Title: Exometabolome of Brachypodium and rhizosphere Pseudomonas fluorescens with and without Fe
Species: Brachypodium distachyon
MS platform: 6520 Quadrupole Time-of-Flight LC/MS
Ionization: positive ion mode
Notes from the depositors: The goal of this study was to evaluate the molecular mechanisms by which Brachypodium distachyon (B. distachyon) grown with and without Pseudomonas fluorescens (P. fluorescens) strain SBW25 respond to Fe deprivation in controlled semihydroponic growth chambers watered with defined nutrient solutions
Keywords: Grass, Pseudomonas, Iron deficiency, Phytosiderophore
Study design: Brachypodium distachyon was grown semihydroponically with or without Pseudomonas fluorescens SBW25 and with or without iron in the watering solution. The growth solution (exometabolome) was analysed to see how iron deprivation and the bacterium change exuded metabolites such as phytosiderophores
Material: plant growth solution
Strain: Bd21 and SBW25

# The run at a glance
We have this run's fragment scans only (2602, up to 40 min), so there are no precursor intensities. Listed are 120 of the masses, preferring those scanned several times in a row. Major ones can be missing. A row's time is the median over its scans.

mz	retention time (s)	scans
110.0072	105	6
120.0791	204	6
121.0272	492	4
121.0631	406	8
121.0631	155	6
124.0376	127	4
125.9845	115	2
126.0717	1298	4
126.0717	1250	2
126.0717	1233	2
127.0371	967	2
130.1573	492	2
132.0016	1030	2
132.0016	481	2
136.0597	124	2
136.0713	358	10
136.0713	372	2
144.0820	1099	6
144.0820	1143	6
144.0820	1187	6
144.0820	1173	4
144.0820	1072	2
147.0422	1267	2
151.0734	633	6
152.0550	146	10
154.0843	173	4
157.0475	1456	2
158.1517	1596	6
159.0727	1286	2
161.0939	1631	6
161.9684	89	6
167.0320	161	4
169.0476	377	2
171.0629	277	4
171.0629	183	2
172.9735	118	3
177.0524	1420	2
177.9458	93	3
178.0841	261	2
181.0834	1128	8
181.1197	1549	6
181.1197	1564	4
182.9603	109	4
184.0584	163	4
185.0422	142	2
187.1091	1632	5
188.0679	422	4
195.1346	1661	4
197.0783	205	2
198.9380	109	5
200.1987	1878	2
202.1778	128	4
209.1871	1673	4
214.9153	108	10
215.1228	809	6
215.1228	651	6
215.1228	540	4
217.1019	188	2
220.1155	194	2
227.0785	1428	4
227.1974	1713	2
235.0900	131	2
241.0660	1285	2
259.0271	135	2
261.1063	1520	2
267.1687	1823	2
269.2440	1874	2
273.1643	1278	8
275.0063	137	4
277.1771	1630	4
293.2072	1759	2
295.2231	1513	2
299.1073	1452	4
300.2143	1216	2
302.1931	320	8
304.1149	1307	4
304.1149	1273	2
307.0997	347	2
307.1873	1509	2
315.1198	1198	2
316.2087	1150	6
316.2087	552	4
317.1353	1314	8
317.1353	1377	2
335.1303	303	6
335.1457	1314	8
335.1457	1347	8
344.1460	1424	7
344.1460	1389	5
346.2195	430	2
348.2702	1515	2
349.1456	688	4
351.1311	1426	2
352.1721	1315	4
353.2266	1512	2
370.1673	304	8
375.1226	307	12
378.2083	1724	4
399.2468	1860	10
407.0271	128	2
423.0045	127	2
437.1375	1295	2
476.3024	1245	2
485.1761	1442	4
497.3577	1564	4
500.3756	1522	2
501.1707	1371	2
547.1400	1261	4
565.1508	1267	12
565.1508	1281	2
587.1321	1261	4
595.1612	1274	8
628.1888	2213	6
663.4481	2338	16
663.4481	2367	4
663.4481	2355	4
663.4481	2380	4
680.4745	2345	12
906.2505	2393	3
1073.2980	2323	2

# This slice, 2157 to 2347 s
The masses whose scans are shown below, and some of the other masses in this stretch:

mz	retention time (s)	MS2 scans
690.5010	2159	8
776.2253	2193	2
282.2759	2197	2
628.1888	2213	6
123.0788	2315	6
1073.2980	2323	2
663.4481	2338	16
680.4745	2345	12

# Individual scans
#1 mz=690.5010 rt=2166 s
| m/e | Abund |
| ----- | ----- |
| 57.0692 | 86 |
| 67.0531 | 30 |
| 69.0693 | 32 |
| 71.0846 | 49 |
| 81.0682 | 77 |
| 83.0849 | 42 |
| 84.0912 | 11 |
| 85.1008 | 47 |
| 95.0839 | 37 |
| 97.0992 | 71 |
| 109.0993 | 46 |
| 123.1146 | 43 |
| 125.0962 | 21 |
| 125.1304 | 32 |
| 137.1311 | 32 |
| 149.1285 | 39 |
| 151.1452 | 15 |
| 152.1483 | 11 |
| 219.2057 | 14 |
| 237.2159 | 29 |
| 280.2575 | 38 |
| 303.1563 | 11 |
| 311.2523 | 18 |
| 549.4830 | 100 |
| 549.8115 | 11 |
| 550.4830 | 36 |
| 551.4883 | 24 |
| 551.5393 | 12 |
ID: phosphatidylethanolamine; PE 32:1; C37H72NO8P; [M+H]+.
Peak formulas, by exact mass: 57.0692 C4H9+; 67.0531 C5H7+; 69.0693 C5H9+; 71.0846 C5H11+; 81.0682 C6H9+; 83.0849 C6H11+; 85.1008 C6H13+; 95.0839 C7H11+; 109.0993 C8H13+; 125.1304 C9H17+; 137.1311 C10H17+; 303.1563 C18H23O4+; 549.4830 C35H65O4+

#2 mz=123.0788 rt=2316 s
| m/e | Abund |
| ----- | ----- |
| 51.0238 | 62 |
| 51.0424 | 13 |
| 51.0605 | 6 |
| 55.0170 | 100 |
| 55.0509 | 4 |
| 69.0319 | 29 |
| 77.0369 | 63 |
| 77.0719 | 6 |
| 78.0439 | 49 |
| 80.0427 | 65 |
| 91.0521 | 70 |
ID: Ion formula probably C8H11O+.

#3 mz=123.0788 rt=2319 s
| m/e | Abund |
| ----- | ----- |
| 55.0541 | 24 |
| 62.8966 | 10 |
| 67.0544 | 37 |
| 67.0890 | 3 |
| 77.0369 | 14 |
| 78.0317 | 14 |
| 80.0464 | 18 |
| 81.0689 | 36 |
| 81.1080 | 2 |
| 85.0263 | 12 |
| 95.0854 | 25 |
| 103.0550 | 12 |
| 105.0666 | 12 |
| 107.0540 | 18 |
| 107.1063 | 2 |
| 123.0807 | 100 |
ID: Ion formula probably C8H11O+. (p = 0.79).
Peak formulas, by exact mass: 55.0541 C4H7+ loss of C4H4O; 67.0544 C5H7+ loss of C3H4O; 77.0369 C6H5+ loss of C2H6O; 81.0689 C6H9+ loss of C2H2O; 95.0854 C7H11+ loss of CO; 123.0807 precursor

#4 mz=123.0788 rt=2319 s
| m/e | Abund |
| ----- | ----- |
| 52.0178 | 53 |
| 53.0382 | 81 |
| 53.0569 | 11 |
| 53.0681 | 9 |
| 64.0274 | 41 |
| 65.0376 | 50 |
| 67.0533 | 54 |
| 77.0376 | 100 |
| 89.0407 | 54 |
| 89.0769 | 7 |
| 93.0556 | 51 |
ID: Ion formula probably C8H11O+. (p = 0.71).
Possible structures for C8H10O [M+H]+ (probability): Ethyl phenyl ether, CCOc1ccccc1 (0.11); 3,4-Xylenol, Cc1ccc(O)cc1C (0.03); not listed (0.86)
Peak formulas, by exact mass: 53.0382 C4H5+ loss of C4H6O; 65.0376 C5H5+ loss of C3H6O; 67.0533 C5H7+ loss of C3H4O; 77.0376 C6H5+ loss of C2H6O

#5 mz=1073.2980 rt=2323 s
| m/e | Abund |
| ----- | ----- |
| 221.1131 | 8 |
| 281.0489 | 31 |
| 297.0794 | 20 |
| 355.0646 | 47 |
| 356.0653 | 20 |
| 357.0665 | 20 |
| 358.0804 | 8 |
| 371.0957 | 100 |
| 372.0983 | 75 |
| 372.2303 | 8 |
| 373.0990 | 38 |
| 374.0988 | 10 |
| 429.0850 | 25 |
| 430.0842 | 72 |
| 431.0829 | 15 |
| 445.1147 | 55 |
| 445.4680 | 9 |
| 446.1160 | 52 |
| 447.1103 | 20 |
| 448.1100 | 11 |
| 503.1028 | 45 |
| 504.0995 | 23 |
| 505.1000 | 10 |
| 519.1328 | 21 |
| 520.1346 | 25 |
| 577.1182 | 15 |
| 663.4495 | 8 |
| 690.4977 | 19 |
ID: Not annotated.

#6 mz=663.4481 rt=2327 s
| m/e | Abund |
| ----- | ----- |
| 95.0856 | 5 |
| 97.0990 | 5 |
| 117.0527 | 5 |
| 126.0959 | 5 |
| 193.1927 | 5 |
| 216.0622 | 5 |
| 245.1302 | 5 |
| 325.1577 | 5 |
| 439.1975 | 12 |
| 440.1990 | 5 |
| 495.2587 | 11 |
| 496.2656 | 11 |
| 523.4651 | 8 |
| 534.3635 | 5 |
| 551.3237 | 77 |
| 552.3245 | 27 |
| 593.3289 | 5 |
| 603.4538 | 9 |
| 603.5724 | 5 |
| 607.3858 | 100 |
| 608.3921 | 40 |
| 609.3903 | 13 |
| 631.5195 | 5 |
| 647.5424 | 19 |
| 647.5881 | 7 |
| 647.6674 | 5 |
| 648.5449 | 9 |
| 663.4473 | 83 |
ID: Likely Tris(2,4-di-tert-butylphenyl)phosphate, CC(C)(C)c1ccc(OP(=O)(Oc2ccc(C(C)(C)C)cc2C(C)(C)C)Oc2ccc(C(C)(C)C)cc2C(C)(C)C)c(C(C)(C)C)c1 (C42H63O4P, [M+H]+). (p = 0.83). Class: Organic phosphoric acids and derivatives.
Possible structures for C42H63O4P [M+H]+ (probability): Tris(2,4-di-tert-butylphenyl)phosphate, CC(C)(C)c1ccc(OP(=O)(Oc2ccc(C(C)(C)C)cc2C(C)(C)C)Oc2ccc(C(C)(C)C)cc2C(C)(C)C)c(C(C)(C)C)c1 (0.83); not listed (0.17)
Peak formulas, by exact mass: 95.0856 C7H11+; 193.1927 C14H25+; 245.1302 C19H17+; 325.1577 C24H21O+; 439.1975 C26H32O4P+; 495.2587 C30H40O4P+; 551.3237 C34H48O4P+; 607.3858 C38H56O4P+ loss of C4H8; 663.4473 precursor

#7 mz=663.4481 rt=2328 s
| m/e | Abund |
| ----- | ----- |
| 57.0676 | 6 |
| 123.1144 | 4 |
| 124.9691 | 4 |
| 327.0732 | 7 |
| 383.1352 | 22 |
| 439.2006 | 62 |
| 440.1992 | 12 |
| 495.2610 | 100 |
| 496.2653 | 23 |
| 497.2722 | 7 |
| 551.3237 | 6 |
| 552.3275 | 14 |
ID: Likely Tris(2,4-di-tert-butylphenyl)phosphate, CC(C)(C)c1ccc(OP(=O)(Oc2ccc(C(C)(C)C)cc2C(C)(C)C)Oc2ccc(C(C)(C)C)cc2C(C)(C)C)c(C(C)(C)C)c1 (C42H63O4P, [M+H]+). (p = 0.79). Class: Organic phosphoric acids and derivatives.
Possible structures for C42H63O4P [M+H]+ (probability): Tris(2,4-di-tert-butylphenyl)phosphate, CC(C)(C)c1ccc(OP(=O)(Oc2ccc(C(C)(C)C)cc2C(C)(C)C)Oc2ccc(C(C)(C)C)cc2C(C)(C)C)c(C(C)(C)C)c1 (0.79); not listed (0.21)
Peak formulas, by exact mass: 327.0732 C18H16O4P+; 383.1352 C22H24O4P+; 439.2006 C26H32O4P+; 495.2610 C30H40O4P+; 551.3237 C34H48O4P+

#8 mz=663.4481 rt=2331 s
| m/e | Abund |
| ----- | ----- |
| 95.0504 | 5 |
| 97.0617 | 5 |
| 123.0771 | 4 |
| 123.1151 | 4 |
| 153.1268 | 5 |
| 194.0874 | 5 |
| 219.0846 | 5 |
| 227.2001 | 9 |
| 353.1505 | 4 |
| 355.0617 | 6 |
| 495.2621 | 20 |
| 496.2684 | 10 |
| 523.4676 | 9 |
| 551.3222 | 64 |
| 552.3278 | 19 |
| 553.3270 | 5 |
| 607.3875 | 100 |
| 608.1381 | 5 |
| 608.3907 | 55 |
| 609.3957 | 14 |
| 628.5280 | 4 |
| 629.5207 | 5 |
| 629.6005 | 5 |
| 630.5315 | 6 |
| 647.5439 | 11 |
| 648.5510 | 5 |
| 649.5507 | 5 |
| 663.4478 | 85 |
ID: Likely Tris(2,4-di-tert-butylphenyl)phosphate, CC(C)(C)c1ccc(OP(=O)(Oc2ccc(C(C)(C)C)cc2C(C)(C)C)Oc2ccc(C(C)(C)C)cc2C(C)(C)C)c(C(C)(C)C)c1 (C42H63O4P, [M+H]+). (p = 0.79). Class: Organic phosphoric acids and derivatives. A better scan would help confirm this.
Possible structures for C42H63O4P [M+H]+ (probability): Tris(2,4-di-tert-butylphenyl)phosphate, CC(C)(C)c1ccc(OP(=O)(Oc2ccc(C(C)(C)C)cc2C(C)(C)C)Oc2ccc(C(C)(C)C)cc2C(C)(C)C)c(C(C)(C)C)c1 (0.79); not listed (0.21)
Peak formulas, by exact mass: 123.1151 C9H15+; 153.1268 C10H17O+; 495.2621 C30H40O4P+; 496.2684 C30H41O4P+•; 551.3222 C34H48O4P+; 607.3875 C38H56O4P+ loss of C4H8; 608.3907 C38H57O4P+•; 663.4478 precursor

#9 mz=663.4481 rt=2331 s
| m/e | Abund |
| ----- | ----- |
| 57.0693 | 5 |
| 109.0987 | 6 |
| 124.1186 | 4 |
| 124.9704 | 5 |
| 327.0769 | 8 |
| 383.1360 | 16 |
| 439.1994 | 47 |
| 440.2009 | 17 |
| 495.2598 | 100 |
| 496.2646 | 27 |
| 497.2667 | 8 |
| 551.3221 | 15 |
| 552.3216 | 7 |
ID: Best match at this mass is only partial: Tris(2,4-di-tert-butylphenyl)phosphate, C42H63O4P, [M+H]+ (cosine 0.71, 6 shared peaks).

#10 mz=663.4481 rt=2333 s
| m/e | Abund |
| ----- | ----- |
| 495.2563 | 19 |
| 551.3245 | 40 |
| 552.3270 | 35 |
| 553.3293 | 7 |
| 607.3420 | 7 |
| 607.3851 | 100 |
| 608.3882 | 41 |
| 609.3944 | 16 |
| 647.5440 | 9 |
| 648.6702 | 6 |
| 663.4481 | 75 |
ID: Likely Tris(2,4-di-tert-butylphenyl)phosphate, CC(C)(C)c1ccc(OP(=O)(Oc2ccc(C(C)(C)C)cc2C(C)(C)C)Oc2ccc(C(C)(C)C)cc2C(C)(C)C)c(C(C)(C)C)c1 (C42H63O4P, [M+H]+). (p = 0.77). Class: Organic phosphoric acids and derivatives. A better scan would help confirm this.
Possible structures for C42H63O4P [M+H]+ (probability): Tris(2,4-di-tert-butylphenyl)phosphate, CC(C)(C)c1ccc(OP(=O)(Oc2ccc(C(C)(C)C)cc2C(C)(C)C)Oc2ccc(C(C)(C)C)cc2C(C)(C)C)c(C(C)(C)C)c1 (0.77); tris(3,5-ditert-butylphenyl) phosphate, CC(C)(C)c1cc(OP(=O)(Oc2cc(C(C)(C)C)cc(C(C)(C)C)c2)Oc2cc(C(C)(C)C)cc(C(C)(C)C)c2)cc(C(C)(C)C)c1 (0.03); not listed (0.20)
Peak formulas, by exact mass: 551.3245 C34H48O4P+; 607.3851 C38H56O4P+ loss of C4H8; 663.4481 precursor

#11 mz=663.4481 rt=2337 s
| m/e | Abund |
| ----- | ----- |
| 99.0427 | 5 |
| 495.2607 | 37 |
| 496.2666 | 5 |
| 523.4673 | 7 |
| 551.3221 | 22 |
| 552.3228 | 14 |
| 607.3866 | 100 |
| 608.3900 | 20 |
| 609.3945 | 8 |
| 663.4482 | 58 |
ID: Likely Tris(2,4-di-tert-butylphenyl)phosphate, CC(C)(C)c1ccc(OP(=O)(Oc2ccc(C(C)(C)C)cc2C(C)(C)C)Oc2ccc(C(C)(C)C)cc2C(C)(C)C)c(C(C)(C)C)c1 (C42H63O4P, [M+H]+). (p = 0.85). Class: Organic phosphoric acids and derivatives.
Possible structures for C42H63O4P [M+H]+ (probability): Tris(2,4-di-tert-butylphenyl)phosphate, CC(C)(C)c1ccc(OP(=O)(Oc2ccc(C(C)(C)C)cc2C(C)(C)C)Oc2ccc(C(C)(C)C)cc2C(C)(C)C)c(C(C)(C)C)c1 (0.85); not listed (0.15)
Peak formulas, by exact mass: 495.2607 C30H40O4P+; 551.3221 C34H48O4P+; 607.3866 C38H56O4P+ loss of C4H8; 663.4482 precursor

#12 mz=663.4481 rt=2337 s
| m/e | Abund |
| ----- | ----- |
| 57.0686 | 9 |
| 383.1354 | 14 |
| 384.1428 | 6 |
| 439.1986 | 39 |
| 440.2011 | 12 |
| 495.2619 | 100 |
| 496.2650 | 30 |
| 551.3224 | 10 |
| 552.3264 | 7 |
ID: Low-mass fragments fit 57.0686 C4H9+. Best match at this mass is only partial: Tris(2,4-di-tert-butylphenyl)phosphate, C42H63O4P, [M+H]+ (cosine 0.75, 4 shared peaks).

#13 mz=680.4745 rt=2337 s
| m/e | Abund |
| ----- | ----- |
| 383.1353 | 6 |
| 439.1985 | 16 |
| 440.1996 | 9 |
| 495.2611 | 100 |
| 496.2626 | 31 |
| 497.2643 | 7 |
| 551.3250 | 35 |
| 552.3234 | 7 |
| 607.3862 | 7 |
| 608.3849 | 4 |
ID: Tentatively Tris(2,4-di-tert-butylphenyl)phosphate, CC(C)(C)c1ccc(OP(=O)(Oc2ccc(C(C)(C)C)cc2C(C)(C)C)Oc2ccc(C(C)(C)C)cc2C(C)(C)C)c(C(C)(C)C)c1 or a related isomer (C42H63O4P, [M+NH4]+). (p = 0.59).
Possible structures for C42H63O4P [M+NH4]+ (probability): Tris(2,4-di-tert-butylphenyl)phosphate, CC(C)(C)c1ccc(OP(=O)(Oc2ccc(C(C)(C)C)cc2C(C)(C)C)Oc2ccc(C(C)(C)C)cc2C(C)(C)C)c(C(C)(C)C)c1 (0.39); tris(3,5-ditert-butylphenyl) phosphate, CC(C)(C)c1cc(OP(=O)(Oc2cc(C(C)(C)C)cc(C(C)(C)C)c2)Oc2cc(C(C)(C)C)cc(C(C)(C)C)c2)cc(C(C)(C)C)c1 (0.03); not listed (0.58)
Peak formulas, by exact mass: 383.1353 C22H24O4P+; 439.1985 C26H32O4P+; 495.2611 C30H40O4P+; 551.3250 C34H48O4P+; 607.3862 C38H56O4P+ loss of C4H11N; 608.3849 C37H55NO4P+ loss of C5H12

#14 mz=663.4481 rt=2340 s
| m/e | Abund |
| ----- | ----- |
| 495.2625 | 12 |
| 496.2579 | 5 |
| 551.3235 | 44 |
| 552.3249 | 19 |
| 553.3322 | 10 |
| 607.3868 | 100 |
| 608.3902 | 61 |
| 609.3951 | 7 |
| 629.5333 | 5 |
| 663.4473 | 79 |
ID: Likely Tris(2,4-di-tert-butylphenyl)phosphate, CC(C)(C)c1ccc(OP(=O)(Oc2ccc(C(C)(C)C)cc2C(C)(C)C)Oc2ccc(C(C)(C)C)cc2C(C)(C)C)c(C(C)(C)C)c1 (C42H63O4P, [M+H]+). (p = 0.77). Class: Organic phosphoric acids and derivatives. A better scan would help confirm this.
Possible structures for C42H63O4P [M+H]+ (probability): Tris(2,4-di-tert-butylphenyl)phosphate, CC(C)(C)c1ccc(OP(=O)(Oc2ccc(C(C)(C)C)cc2C(C)(C)C)Oc2ccc(C(C)(C)C)cc2C(C)(C)C)c(C(C)(C)C)c1 (0.77); tris(3,5-ditert-butylphenyl) phosphate, CC(C)(C)c1cc(OP(=O)(Oc2cc(C(C)(C)C)cc(C(C)(C)C)c2)Oc2cc(C(C)(C)C)cc(C(C)(C)C)c2)cc(C(C)(C)C)c1 (0.03); not listed (0.20)
Peak formulas, by exact mass: 495.2625 C30H40O4P+; 551.3235 C34H48O4P+; 607.3868 C38H56O4P+ loss of C4H8; 608.3902 C38H57O4P+•; 663.4473 precursor

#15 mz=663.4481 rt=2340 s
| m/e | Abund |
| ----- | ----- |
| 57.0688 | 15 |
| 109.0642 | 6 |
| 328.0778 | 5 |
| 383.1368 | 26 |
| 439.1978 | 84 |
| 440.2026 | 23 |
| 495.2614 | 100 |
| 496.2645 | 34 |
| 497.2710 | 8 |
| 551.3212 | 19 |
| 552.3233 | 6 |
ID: Likely Tris(2,4-di-tert-butylphenyl)phosphate, CC(C)(C)c1ccc(OP(=O)(Oc2ccc(C(C)(C)C)cc2C(C)(C)C)Oc2ccc(C(C)(C)C)cc2C(C)(C)C)c(C(C)(C)C)c1 (C42H63O4P, [M+H]+). (p = 0.79). Class: Organic phosphoric acids and derivatives.
Possible structures for C42H63O4P [M+H]+ (probability): Tris(2,4-di-tert-butylphenyl)phosphate, CC(C)(C)c1ccc(OP(=O)(Oc2ccc(C(C)(C)C)cc2C(C)(C)C)Oc2ccc(C(C)(C)C)cc2C(C)(C)C)c(C(C)(C)C)c1 (0.79); not listed (0.21)
Peak formulas, by exact mass: 57.0688 C4H9+ from *C(C)(C)C; 109.0642 C7H9O+; 383.1368 C22H24O4P+; 439.1978 C26H32O4P+; 495.2614 C30H40O4P+; 551.3212 C34H48O4P+

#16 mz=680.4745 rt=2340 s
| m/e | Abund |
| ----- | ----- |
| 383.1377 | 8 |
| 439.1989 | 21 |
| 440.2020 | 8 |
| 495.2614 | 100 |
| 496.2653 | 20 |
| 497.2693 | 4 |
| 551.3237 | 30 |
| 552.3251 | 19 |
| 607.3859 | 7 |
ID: Tentatively Tris(2,4-di-tert-butylphenyl)phosphate, CC(C)(C)c1ccc(OP(=O)(Oc2ccc(C(C)(C)C)cc2C(C)(C)C)Oc2ccc(C(C)(C)C)cc2C(C)(C)C)c(C(C)(C)C)c1 or a related isomer (C42H63O4P, [M+NH4]+). (p = 0.64).
Possible structures for C42H63O4P [M+NH4]+ (probability): Tris(2,4-di-tert-butylphenyl)phosphate, CC(C)(C)c1ccc(OP(=O)(Oc2ccc(C(C)(C)C)cc2C(C)(C)C)Oc2ccc(C(C)(C)C)cc2C(C)(C)C)c(C(C)(C)C)c1 (0.42); tris(3,5-ditert-butylphenyl) phosphate, CC(C)(C)c1cc(OP(=O)(Oc2cc(C(C)(C)C)cc(C(C)(C)C)c2)Oc2cc(C(C)(C)C)cc(C(C)(C)C)c2)cc(C(C)(C)C)c1 (0.05); not listed (0.53)
Peak formulas, by exact mass: 383.1377 C22H24O4P+; 439.1989 C26H32O4P+; 495.2614 C30H40O4P+; 551.3237 C34H48O4P+; 607.3859 C38H56O4P+ loss of C4H11N

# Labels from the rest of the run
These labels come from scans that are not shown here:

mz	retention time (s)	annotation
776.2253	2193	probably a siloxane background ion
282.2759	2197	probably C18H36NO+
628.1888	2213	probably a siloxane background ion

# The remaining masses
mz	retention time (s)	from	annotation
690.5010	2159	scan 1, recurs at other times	PE 32:1, C37H72NO8P [M+H]+ (perhaps background, or a peak's tail)
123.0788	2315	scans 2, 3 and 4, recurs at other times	tentatively C8H11O+ (perhaps background, or a peak's tail)
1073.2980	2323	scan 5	no label
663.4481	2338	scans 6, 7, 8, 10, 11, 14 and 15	likely Tris(2,4-di-tert-butylphenyl)phosphate, C42H63O4P [M+H]+, usually a lab contaminant
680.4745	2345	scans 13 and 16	tentatively Tris(2,4-di-tert-butylphenyl)phosphate or an isomer, C42H63O4P [M+NH4]+, usually a lab contaminant